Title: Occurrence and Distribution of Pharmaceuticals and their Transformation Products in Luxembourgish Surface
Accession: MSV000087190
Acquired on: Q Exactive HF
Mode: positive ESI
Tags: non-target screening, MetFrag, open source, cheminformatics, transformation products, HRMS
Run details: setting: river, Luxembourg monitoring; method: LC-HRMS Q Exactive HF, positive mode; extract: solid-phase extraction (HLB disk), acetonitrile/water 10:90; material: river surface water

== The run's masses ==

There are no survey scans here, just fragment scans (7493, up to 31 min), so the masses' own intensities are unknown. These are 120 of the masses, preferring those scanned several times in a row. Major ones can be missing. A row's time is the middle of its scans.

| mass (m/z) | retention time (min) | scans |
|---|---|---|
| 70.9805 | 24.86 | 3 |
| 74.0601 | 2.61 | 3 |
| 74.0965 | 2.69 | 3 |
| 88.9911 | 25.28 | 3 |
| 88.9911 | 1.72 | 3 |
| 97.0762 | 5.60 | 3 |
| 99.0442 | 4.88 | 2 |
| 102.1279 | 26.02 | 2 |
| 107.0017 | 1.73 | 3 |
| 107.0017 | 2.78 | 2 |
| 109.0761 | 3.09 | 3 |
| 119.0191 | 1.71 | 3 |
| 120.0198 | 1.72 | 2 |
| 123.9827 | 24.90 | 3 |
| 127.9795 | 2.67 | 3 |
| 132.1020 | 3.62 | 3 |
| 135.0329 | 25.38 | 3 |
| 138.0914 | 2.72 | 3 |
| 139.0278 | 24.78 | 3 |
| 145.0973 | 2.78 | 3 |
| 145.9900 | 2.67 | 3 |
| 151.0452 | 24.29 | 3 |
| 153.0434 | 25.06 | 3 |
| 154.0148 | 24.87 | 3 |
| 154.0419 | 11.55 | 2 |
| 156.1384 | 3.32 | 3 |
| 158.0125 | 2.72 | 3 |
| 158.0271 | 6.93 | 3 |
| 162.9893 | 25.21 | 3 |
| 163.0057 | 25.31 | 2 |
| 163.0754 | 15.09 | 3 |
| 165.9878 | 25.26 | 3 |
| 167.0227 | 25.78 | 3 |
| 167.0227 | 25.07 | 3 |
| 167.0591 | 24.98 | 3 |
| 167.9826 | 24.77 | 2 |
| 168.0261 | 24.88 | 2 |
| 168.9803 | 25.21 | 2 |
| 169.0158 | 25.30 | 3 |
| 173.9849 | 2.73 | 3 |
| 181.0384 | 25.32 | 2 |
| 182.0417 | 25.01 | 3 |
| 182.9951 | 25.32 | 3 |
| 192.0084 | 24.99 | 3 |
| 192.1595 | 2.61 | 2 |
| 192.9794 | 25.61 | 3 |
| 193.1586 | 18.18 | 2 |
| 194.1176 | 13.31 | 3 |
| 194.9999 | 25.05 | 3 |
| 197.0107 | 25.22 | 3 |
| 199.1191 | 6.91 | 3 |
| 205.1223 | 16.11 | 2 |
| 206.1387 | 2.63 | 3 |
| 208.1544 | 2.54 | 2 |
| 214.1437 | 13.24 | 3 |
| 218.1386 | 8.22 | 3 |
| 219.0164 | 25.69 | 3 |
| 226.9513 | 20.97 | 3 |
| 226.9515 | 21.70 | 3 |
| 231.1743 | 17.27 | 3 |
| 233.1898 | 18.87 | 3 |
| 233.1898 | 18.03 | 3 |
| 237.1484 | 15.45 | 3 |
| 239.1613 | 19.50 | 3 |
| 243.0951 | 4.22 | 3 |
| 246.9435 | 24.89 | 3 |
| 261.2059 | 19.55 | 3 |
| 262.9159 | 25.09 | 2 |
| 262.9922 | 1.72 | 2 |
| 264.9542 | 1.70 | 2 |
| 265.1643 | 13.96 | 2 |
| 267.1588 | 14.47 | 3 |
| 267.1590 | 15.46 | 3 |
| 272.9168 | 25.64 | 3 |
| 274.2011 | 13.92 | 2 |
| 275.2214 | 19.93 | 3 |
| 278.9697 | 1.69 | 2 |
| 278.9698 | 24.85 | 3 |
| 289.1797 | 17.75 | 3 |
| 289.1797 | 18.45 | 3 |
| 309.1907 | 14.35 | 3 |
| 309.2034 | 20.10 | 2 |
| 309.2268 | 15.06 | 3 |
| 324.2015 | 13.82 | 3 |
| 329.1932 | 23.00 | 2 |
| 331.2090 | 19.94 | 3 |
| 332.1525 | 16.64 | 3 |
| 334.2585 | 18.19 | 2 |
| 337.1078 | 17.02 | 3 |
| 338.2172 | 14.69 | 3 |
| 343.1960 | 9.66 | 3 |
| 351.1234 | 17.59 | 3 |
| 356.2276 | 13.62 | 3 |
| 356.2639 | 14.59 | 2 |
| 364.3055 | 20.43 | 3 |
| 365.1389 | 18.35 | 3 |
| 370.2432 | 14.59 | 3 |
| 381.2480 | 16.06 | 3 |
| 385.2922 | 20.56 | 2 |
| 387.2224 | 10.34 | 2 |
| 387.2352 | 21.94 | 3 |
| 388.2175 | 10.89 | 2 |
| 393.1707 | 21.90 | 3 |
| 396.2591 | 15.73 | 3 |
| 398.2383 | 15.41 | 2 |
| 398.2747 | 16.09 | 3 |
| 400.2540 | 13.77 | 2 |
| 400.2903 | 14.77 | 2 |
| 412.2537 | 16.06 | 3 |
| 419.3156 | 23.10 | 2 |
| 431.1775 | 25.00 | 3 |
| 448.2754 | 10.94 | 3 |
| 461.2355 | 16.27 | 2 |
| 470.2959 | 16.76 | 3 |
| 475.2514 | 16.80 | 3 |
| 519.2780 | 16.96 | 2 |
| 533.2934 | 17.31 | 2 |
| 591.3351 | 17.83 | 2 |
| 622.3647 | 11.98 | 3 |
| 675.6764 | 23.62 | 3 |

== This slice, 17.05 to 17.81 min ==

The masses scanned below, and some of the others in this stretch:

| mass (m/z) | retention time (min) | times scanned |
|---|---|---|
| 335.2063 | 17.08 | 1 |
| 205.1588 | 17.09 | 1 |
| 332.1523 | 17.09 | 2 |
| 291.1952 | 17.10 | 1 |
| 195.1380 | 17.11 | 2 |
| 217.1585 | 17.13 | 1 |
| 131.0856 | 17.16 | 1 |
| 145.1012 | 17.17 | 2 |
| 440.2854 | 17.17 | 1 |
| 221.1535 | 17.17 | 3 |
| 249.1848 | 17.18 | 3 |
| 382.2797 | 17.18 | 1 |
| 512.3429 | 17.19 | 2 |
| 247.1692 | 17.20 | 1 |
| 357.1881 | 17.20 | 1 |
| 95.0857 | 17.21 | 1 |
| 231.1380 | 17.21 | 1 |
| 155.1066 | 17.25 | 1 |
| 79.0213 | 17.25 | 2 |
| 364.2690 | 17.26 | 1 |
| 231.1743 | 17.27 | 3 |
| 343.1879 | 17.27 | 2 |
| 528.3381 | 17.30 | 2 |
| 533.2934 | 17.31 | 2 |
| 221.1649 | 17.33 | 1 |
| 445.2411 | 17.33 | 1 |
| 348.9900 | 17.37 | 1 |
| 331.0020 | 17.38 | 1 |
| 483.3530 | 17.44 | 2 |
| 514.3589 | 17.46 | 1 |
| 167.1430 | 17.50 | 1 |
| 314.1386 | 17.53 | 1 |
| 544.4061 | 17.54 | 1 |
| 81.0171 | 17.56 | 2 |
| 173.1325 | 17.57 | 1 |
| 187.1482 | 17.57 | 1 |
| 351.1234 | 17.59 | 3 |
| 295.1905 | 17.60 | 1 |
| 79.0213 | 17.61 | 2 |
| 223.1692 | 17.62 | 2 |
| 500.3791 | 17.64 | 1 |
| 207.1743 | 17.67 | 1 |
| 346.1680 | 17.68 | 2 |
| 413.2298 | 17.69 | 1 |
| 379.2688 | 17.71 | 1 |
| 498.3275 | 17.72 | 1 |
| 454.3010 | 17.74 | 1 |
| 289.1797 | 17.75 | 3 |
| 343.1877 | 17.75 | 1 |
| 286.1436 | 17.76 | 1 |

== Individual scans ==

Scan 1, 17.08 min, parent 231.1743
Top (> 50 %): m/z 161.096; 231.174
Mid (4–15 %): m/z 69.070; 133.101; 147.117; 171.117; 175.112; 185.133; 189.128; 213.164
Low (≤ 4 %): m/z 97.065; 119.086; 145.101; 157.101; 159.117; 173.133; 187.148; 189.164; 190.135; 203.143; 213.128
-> Ion formula C16H23O+; adduct and structure open. (p = 0.99).
Peak assignments: 231.174 C16H23O+ (precursor); 213.164 C16H21+ (loss of H2O); 189.128 C13H17O+ (loss of C3H6); 185.133 C14H17+ (loss of C2H6O); 175.112 C12H15O+ (loss of C4H8); 173.133 C13H17+ (loss of C3H6O); 171.117 C13H15+ (loss of C3H8O); 161.096 C11H13O+ (loss of C5H10); 157.101 C12H13+ (loss of C4H10O); 147.117 C11H15+ (loss of C5H8O); 133.101 C10H13+ (loss of C6H10O); 69.070 C5H9+

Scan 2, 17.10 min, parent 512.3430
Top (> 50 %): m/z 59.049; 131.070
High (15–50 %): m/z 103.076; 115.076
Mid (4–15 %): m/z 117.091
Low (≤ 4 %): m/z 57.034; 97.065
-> Tentative composition C24H50NO10+. (p = 0.64).
Peak assignments: 131.070 C6H11O3+; 117.091 C6H13O2+; 115.076 C6H11O2+; 103.076 C5H11O2+; 59.049 C3H7O+

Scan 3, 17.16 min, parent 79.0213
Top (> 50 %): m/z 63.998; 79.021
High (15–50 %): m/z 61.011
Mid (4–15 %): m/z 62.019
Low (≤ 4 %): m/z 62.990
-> Best structure, with high confidence: Dimethyl sulfoxide, C[S+](C)[O-] (C2H6OS, [M+H]+). (p = 0.90).
Possible structures for C2H6OS [M+H]+ (probability): 90% Dimethyl sulfoxide, C[S+](C)[O-]; 10% other
Peak assignments: 79.021 C2H7OS+ (precursor); 61.011 C2H5S+ (loss of H2O)

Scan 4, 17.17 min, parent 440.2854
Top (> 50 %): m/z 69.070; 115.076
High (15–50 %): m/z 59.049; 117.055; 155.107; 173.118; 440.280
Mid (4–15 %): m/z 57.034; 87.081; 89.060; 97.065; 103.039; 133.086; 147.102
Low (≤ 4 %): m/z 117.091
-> Tentative composition C20H42NO9+. (p = 0.51).
Peak assignments: 173.118 C9H17O3+; 155.107 C9H15O2+; 147.102 C7H15O3+; 133.086 C6H13O3+; 117.055 C5H9O3+; 115.076 C6H11O2+; 103.039 C4H7O3+; 97.065 C6H9O+; 89.060 C4H9O2+; 87.081 C5H11O+; 69.070 C5H9+; 59.049 C3H7O+; 57.034 C3H5O+

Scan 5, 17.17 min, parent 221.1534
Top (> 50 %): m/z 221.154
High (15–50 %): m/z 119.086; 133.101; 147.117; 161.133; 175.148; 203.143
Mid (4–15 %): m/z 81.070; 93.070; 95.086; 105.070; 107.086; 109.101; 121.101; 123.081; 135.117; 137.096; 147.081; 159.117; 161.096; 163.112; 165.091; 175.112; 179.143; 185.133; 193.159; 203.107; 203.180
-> Ion formula C14H21O2+; adduct and structure open. (p = 1.00).
Peak assignments: 221.154 C14H21O2+ (precursor); 203.143 C14H19O+ (loss of H2O); 193.159 C13H21O+ (loss of CO); 185.133 C14H17+ (loss of 2 H2O); 179.143 C12H19O+ (loss of C2H2O); 175.148 C13H19+ (loss of CH2O2); 175.112 C12H15O+ (loss of C2H6O); 165.091 C10H13O2+ (loss of C4H8); 163.112 C11H15O+ (loss of C3H6O); 161.133 C12H17+ (loss of C2H4O2); 161.096 C11H13O+ (loss of C3H8O); 159.117 C12H15+ (loss of C2H6O2); 147.117 C11H15+ (loss of C3H6O2); 147.081 C10H11O+ (loss of C4H10O); 137.096 C9H13O+ (loss of C5H8O); 135.117 C10H15+ (loss of C4H6O2); 133.101 C10H13+ (loss of C4H8O2); 123.081 C8H11O+ (loss of C6H10O); 121.101 C9H13+; 119.086 C9H11+; 109.101 C8H13+; 107.086 C8H11+; 105.070 C8H9+; 95.086 C7H11+; 93.070 C7H9+; 81.070 C6H9+

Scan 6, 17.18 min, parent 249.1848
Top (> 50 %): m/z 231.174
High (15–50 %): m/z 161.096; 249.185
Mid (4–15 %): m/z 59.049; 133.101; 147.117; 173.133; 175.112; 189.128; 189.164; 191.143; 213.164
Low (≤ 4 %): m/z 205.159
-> Ion C16H25O2+, likely [M+H]+ of C16H24O2; structure open. (p = 0.98).
Possible structures for C16H24O2 [M+H]+ (probability): 13% CC1=C2CC3CC(CO)C(C)C2(CC1=O)C3(C)C; 8% CCCC1CCC2=C(CCC3(C)C2=CCC3O)O1; 4% CC1(C)CCCC2(C)C1=CC(=O)C1(C)OCCC21; 75% other
Peak assignments: 249.185 C16H25O2+ (precursor); 231.174 C16H23O+ (loss of H2O); 213.164 C16H21+ (loss of 2 H2O); 191.143 C13H19O+ (loss of C3H6O); 189.164 C14H21+ (loss of C2H4O2); 189.128 C13H17O+ (loss of C3H8O); 175.112 C12H15O+ (loss of C4H10O); 173.133 C13H17+ (loss of C3H8O2); 161.096 C11H13O+ (loss of C5H12O); 147.117 C11H15+; 133.101 C10H13+; 59.049 C3H7O+

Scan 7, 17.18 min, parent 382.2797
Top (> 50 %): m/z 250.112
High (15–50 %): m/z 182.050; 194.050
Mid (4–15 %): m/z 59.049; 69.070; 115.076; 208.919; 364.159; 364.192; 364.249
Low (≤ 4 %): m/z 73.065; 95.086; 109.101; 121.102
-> Tentative composition C18H40NO7+. This ion alone may not settle the call. Some main peaks are unassigned, so the spectrum may be mixed.

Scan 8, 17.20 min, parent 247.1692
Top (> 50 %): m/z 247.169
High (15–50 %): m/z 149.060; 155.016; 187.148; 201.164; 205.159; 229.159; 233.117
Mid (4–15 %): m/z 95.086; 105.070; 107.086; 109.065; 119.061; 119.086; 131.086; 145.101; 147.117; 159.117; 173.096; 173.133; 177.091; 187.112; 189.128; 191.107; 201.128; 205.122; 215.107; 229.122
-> Ion formula C16H23O2+; adduct and structure open. (p = 0.99).
Peak assignments: 247.169 C16H23O2+ (precursor); 229.159 C16H21O+ (loss of H2O); 205.159 C14H21O+ (loss of C2H2O); 205.122 C13H17O2+ (loss of C3H6); 201.164 C15H21+ (loss of CH2O2); 201.128 C14H17O+ (loss of C2H6O); 191.107 C12H15O2+ (loss of C4H8); 189.128 C13H17O+ (loss of C3H6O); 187.148 C14H19+ (loss of C2H4O2); 187.112 C13H15O+ (loss of C3H8O); 177.091 C11H13O2+ (loss of C5H10); 173.133 C13H17+ (loss of C3H6O2); 173.096 C12H13O+ (loss of C4H10O); 159.117 C12H15+ (loss of C4H8O2); 149.060 C9H9O2+ (loss of C7H14); 147.117 C11H15+; 145.101 C11H13+; 131.086 C10H11+; 119.086 C9H11+; 109.065 C7H9O+; 107.086 C8H11+; 105.070 C8H9+; 95.086 C7H11+

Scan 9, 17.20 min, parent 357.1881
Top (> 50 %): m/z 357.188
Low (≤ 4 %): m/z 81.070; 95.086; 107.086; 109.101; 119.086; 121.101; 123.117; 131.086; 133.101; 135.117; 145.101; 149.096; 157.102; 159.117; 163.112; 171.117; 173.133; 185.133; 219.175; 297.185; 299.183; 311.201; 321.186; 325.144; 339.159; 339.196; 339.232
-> Fragments with one fitting formula: 173.133 C13H17+, 171.117 C13H15+, 163.112 C11H15O+, 159.117 C12H15+, 157.102 C12H13+, 149.096 C10H13O+, 145.101 C11H13+, 135.117 C10H15+, 133.101 C10H13+, 131.086 C10H11+, 123.117 C9H15+, 121.101 C9H13+, 119.086 C9H11+, 109.101 C8H13+, 107.086 C8H11+, 95.086 C7H11+, 81.070 C6H9+. Formula: undetermined. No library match.

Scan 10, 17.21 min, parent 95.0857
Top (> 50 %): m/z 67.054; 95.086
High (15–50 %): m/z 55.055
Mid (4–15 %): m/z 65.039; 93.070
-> Ion formula C7H11+; adduct and structure open. (p = 1.00).
Peak assignments: 95.086 C7H11+ (precursor); 67.054 C5H7+ (loss of C2H4); 65.039 C5H5+ (loss of C2H6); 55.055 C4H7+ (loss of C3H4)

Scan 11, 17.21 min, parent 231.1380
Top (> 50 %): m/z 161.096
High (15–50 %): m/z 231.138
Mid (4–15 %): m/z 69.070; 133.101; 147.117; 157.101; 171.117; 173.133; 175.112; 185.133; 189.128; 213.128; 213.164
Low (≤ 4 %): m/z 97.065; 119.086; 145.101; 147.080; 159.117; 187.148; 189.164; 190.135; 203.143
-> Ion formula C15H19O2+; adduct and structure open. (p = 1.00).
Peak assignments: 231.138 C15H19O2+ (precursor); 213.128 C15H17O+ (loss of H2O); 189.128 C13H17O+ (loss of C2H2O); 185.133 C14H17+ (loss of CH2O2); 175.112 C12H15O+ (loss of C3H4O); 173.133 C13H17+ (loss of C2H2O2); 171.117 C13H15+ (loss of C2H4O2); 161.096 C11H13O+ (loss of C4H6O); 157.101 C12H13+ (loss of C3H6O2); 147.117 C11H15+ (loss of C4H4O2); 133.101 C10H13+ (loss of C5H6O2); 69.070 C5H9+

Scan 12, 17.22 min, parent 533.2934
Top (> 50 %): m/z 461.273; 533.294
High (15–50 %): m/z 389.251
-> Ion C24H46NaO11+, likely [M+Na]+ of C24H46O11; structure open. (p = 0.75).
Peak assignments: 533.294 C24H46NaO11+ (precursor); 461.273 C21H42NaO9+ (loss of C3H4O2); 389.251 C18H38NaO7+

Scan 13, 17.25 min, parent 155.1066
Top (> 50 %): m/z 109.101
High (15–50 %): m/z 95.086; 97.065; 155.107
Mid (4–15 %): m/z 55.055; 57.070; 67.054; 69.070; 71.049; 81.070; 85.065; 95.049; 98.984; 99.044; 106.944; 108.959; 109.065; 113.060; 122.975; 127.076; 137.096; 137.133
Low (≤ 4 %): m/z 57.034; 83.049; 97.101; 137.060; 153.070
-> Ion C9H15O2+, likely [M+H]+ of C9H14O2; structure open. (p = 0.92).
Peak assignments: 155.107 C9H15O2+ (precursor); 137.096 C9H13O+ (loss of H2O); 127.076 C7H11O2+ (loss of C2H4); 113.060 C6H9O2+ (loss of C3H6); 109.101 C8H13+ (loss of CH2O2); 109.065 C7H9O+ (loss of C2H6O); 99.044 C5H7O2+ (loss of C4H8); 97.065 C6H9O+ (loss of C3H6O); 95.086 C7H11+ (loss of C2H4O2); 95.049 C6H7O+ (loss of C3H8O); 85.065 C5H9O+ (loss of C4H6O); 81.070 C6H9+ (loss of C3H6O2); 71.049 C4H7O+ (loss of C5H8O); 69.070 C5H9+ (loss of C4H6O2); 67.054 C5H7+ (loss of C4H8O2); 57.070 C4H9+ (loss of C5H6O2); 55.055 C4H7+

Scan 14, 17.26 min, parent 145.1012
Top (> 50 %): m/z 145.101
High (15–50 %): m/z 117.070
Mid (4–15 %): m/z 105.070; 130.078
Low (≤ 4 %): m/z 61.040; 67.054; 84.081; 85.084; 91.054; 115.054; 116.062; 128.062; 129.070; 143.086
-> Ion formula C11H13+; adduct and structure open. (p = 1.00).
Peak assignments: 145.101 C11H13+ (precursor); 130.078 C10H10+•; 129.070 C10H9+ (loss of CH4); 117.070 C9H9+ (loss of C2H4); 115.054 C9H7+ (loss of C2H6); 105.070 C8H9+ (loss of C3H4); 91.054 C7H7+ (loss of C4H6)

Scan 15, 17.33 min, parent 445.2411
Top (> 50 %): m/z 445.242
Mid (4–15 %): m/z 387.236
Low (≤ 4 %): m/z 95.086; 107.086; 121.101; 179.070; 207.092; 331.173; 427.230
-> Neutral losses: H2O to 427.230. Ranked ion formulas (unconfirmed): C20H38NaO9+, score 0.65; C26H37O4S+, score 0.34. Top candidate: [M+Na]+ of C20H38O9. Under C20H38NaO9+: peaks explained: 427.230 C20H36NaO8+, 387.236 C18H36NaO7+, 331.173 C14H28NaO7+, 179.070 C10H11O3+, 121.101 C9H13+, 107.086 C8H11+, 95.086 C7H11+. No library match.

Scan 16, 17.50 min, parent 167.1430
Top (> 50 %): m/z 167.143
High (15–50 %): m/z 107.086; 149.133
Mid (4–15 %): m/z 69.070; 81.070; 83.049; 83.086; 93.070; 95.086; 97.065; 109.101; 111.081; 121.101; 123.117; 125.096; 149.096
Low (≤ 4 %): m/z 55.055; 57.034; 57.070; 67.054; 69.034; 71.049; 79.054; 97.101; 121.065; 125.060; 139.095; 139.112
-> Ion formula C11H19O+; adduct and structure open. (p = 1.00).
Peak assignments: 167.143 C11H19O+ (precursor); 149.133 C11H17+ (loss of H2O); 139.112 C9H15O+ (loss of C2H4); 125.096 C8H13O+ (loss of C3H6); 123.117 C9H15+ (loss of C2H4O); 121.101 C9H13+ (loss of C2H6O); 111.081 C7H11O+ (loss of C4H8); 109.101 C8H13+ (loss of C3H6O); 107.086 C8H11+ (loss of C3H8O); 97.101 C7H13+ (loss of C4H6O); 97.065 C6H9O+ (loss of C5H10); 95.086 C7H11+ (loss of C4H8O); 93.070 C7H9+ (loss of C4H10O); 83.086 C6H11+ (loss of C5H8O); 83.049 C5H7O+ (loss of C6H12); 81.070 C6H9+ (loss of C5H10O); 79.054 C6H7+ (loss of C5H12O); 71.049 C4H7O+ (loss of C7H12); 69.070 C5H9+ (loss of C6H10O); 69.034 C4H5O+ (loss of C7H14); 67.054 C5H7+; 57.070 C4H9+; 57.034 C3H5O+; 55.055 C4H7+

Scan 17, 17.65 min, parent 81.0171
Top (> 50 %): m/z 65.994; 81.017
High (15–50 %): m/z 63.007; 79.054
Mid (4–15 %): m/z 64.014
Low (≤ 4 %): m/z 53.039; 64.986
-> Neutral losses: H2O to 63.007. Formula: undetermined. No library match.

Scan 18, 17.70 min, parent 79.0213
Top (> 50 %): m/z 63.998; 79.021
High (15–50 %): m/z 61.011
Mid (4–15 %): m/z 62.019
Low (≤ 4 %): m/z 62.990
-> Best structure, with high confidence: Dimethyl sulfoxide, C[S+](C)[O-] (C2H6OS, [M+H]+). (p = 0.90).
Possible structures for C2H6OS [M+H]+ (probability): 90% Dimethyl sulfoxide, C[S+](C)[O-]; 10% other
Peak assignments: 79.021 C2H7OS+ (precursor); 61.011 C2H5S+ (loss of H2O)

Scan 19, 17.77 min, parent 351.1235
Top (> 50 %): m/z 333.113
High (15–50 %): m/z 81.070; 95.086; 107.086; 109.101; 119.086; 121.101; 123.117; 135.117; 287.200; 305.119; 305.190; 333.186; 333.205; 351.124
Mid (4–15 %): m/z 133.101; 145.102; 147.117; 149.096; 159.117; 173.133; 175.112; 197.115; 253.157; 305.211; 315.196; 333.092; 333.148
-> Tentative composition C21H19O5+. This scan alone may not settle the call.

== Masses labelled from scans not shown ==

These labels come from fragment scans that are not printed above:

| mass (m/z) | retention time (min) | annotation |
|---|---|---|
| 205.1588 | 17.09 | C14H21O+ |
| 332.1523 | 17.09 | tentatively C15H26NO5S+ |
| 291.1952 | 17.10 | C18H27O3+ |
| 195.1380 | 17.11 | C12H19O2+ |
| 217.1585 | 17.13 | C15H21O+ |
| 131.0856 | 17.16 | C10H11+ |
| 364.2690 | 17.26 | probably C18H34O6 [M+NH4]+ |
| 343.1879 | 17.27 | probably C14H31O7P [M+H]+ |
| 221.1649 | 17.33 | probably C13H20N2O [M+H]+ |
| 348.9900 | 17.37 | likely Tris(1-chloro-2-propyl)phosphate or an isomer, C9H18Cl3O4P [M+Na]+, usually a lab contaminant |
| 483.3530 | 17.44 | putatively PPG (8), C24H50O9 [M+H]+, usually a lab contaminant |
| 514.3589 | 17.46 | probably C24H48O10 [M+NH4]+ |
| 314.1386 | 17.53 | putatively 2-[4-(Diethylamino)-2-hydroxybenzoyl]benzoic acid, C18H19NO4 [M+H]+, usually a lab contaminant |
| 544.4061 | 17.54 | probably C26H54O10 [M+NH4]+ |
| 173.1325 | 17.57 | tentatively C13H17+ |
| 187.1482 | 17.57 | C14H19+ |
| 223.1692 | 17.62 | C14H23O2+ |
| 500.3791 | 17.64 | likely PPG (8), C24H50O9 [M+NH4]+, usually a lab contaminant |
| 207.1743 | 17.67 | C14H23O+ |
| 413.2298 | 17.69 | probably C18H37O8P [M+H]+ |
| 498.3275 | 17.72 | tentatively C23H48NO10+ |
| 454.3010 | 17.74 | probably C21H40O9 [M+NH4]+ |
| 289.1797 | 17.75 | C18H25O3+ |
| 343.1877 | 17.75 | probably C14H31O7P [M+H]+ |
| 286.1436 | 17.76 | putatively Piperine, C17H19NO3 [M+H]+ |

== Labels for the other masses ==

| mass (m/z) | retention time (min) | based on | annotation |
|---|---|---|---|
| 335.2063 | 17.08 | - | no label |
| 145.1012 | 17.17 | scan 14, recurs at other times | C11H13+ (perhaps background, or a peak's tail) |
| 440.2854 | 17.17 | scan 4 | tentatively C20H42NO9+ |
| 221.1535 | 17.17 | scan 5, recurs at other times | C14H21O2+ (perhaps background, or a peak's tail) |
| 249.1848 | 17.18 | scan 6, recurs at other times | probably C16H24O2 [M+H]+ (perhaps background, or a peak's tail) |
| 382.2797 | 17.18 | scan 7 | tentatively C18H40NO7+ (the spectrum may be mixed) |
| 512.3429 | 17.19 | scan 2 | tentatively C24H50NO10+ |
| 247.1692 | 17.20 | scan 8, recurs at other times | C16H23O2+ (perhaps background, or a peak's tail) |
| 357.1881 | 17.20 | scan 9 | no label |
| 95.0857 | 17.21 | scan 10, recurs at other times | C7H11+ (perhaps background, or a peak's tail) |
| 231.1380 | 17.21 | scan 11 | C15H19O2+ |
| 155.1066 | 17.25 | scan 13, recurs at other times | probably C9H14O2 [M+H]+ (perhaps background, or a peak's tail) |
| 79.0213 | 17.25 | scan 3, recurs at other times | Dimethyl sulfoxide, C2H6OS [M+H]+, usually a lab contaminant (perhaps background, or a peak's tail) |
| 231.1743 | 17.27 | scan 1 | C16H23O+ |
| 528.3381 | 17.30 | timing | probably [M+NH4]+ of the molecule that gives 533.2934 (C24H46O11) |
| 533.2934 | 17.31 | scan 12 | probably C24H46O11 [M+Na]+ |
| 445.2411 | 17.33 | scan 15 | no label |
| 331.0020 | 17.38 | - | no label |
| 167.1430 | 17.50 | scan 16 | C11H19O+ |
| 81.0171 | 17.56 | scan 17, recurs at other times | no label (perhaps background, or a peak's tail) |
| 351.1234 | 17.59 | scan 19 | tentatively C21H19O5+ |
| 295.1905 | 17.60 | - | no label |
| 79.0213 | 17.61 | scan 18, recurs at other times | Dimethyl sulfoxide, C2H6OS [M+H]+, usually a lab contaminant (perhaps background, or a peak's tail) |
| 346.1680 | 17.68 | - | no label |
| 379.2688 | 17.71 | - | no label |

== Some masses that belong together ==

- At 17.31 min, 2 masses probably come from one molecule, C24H46O11: 533.2934 [M+Na]+ and 528.3381 [M+NH4]+.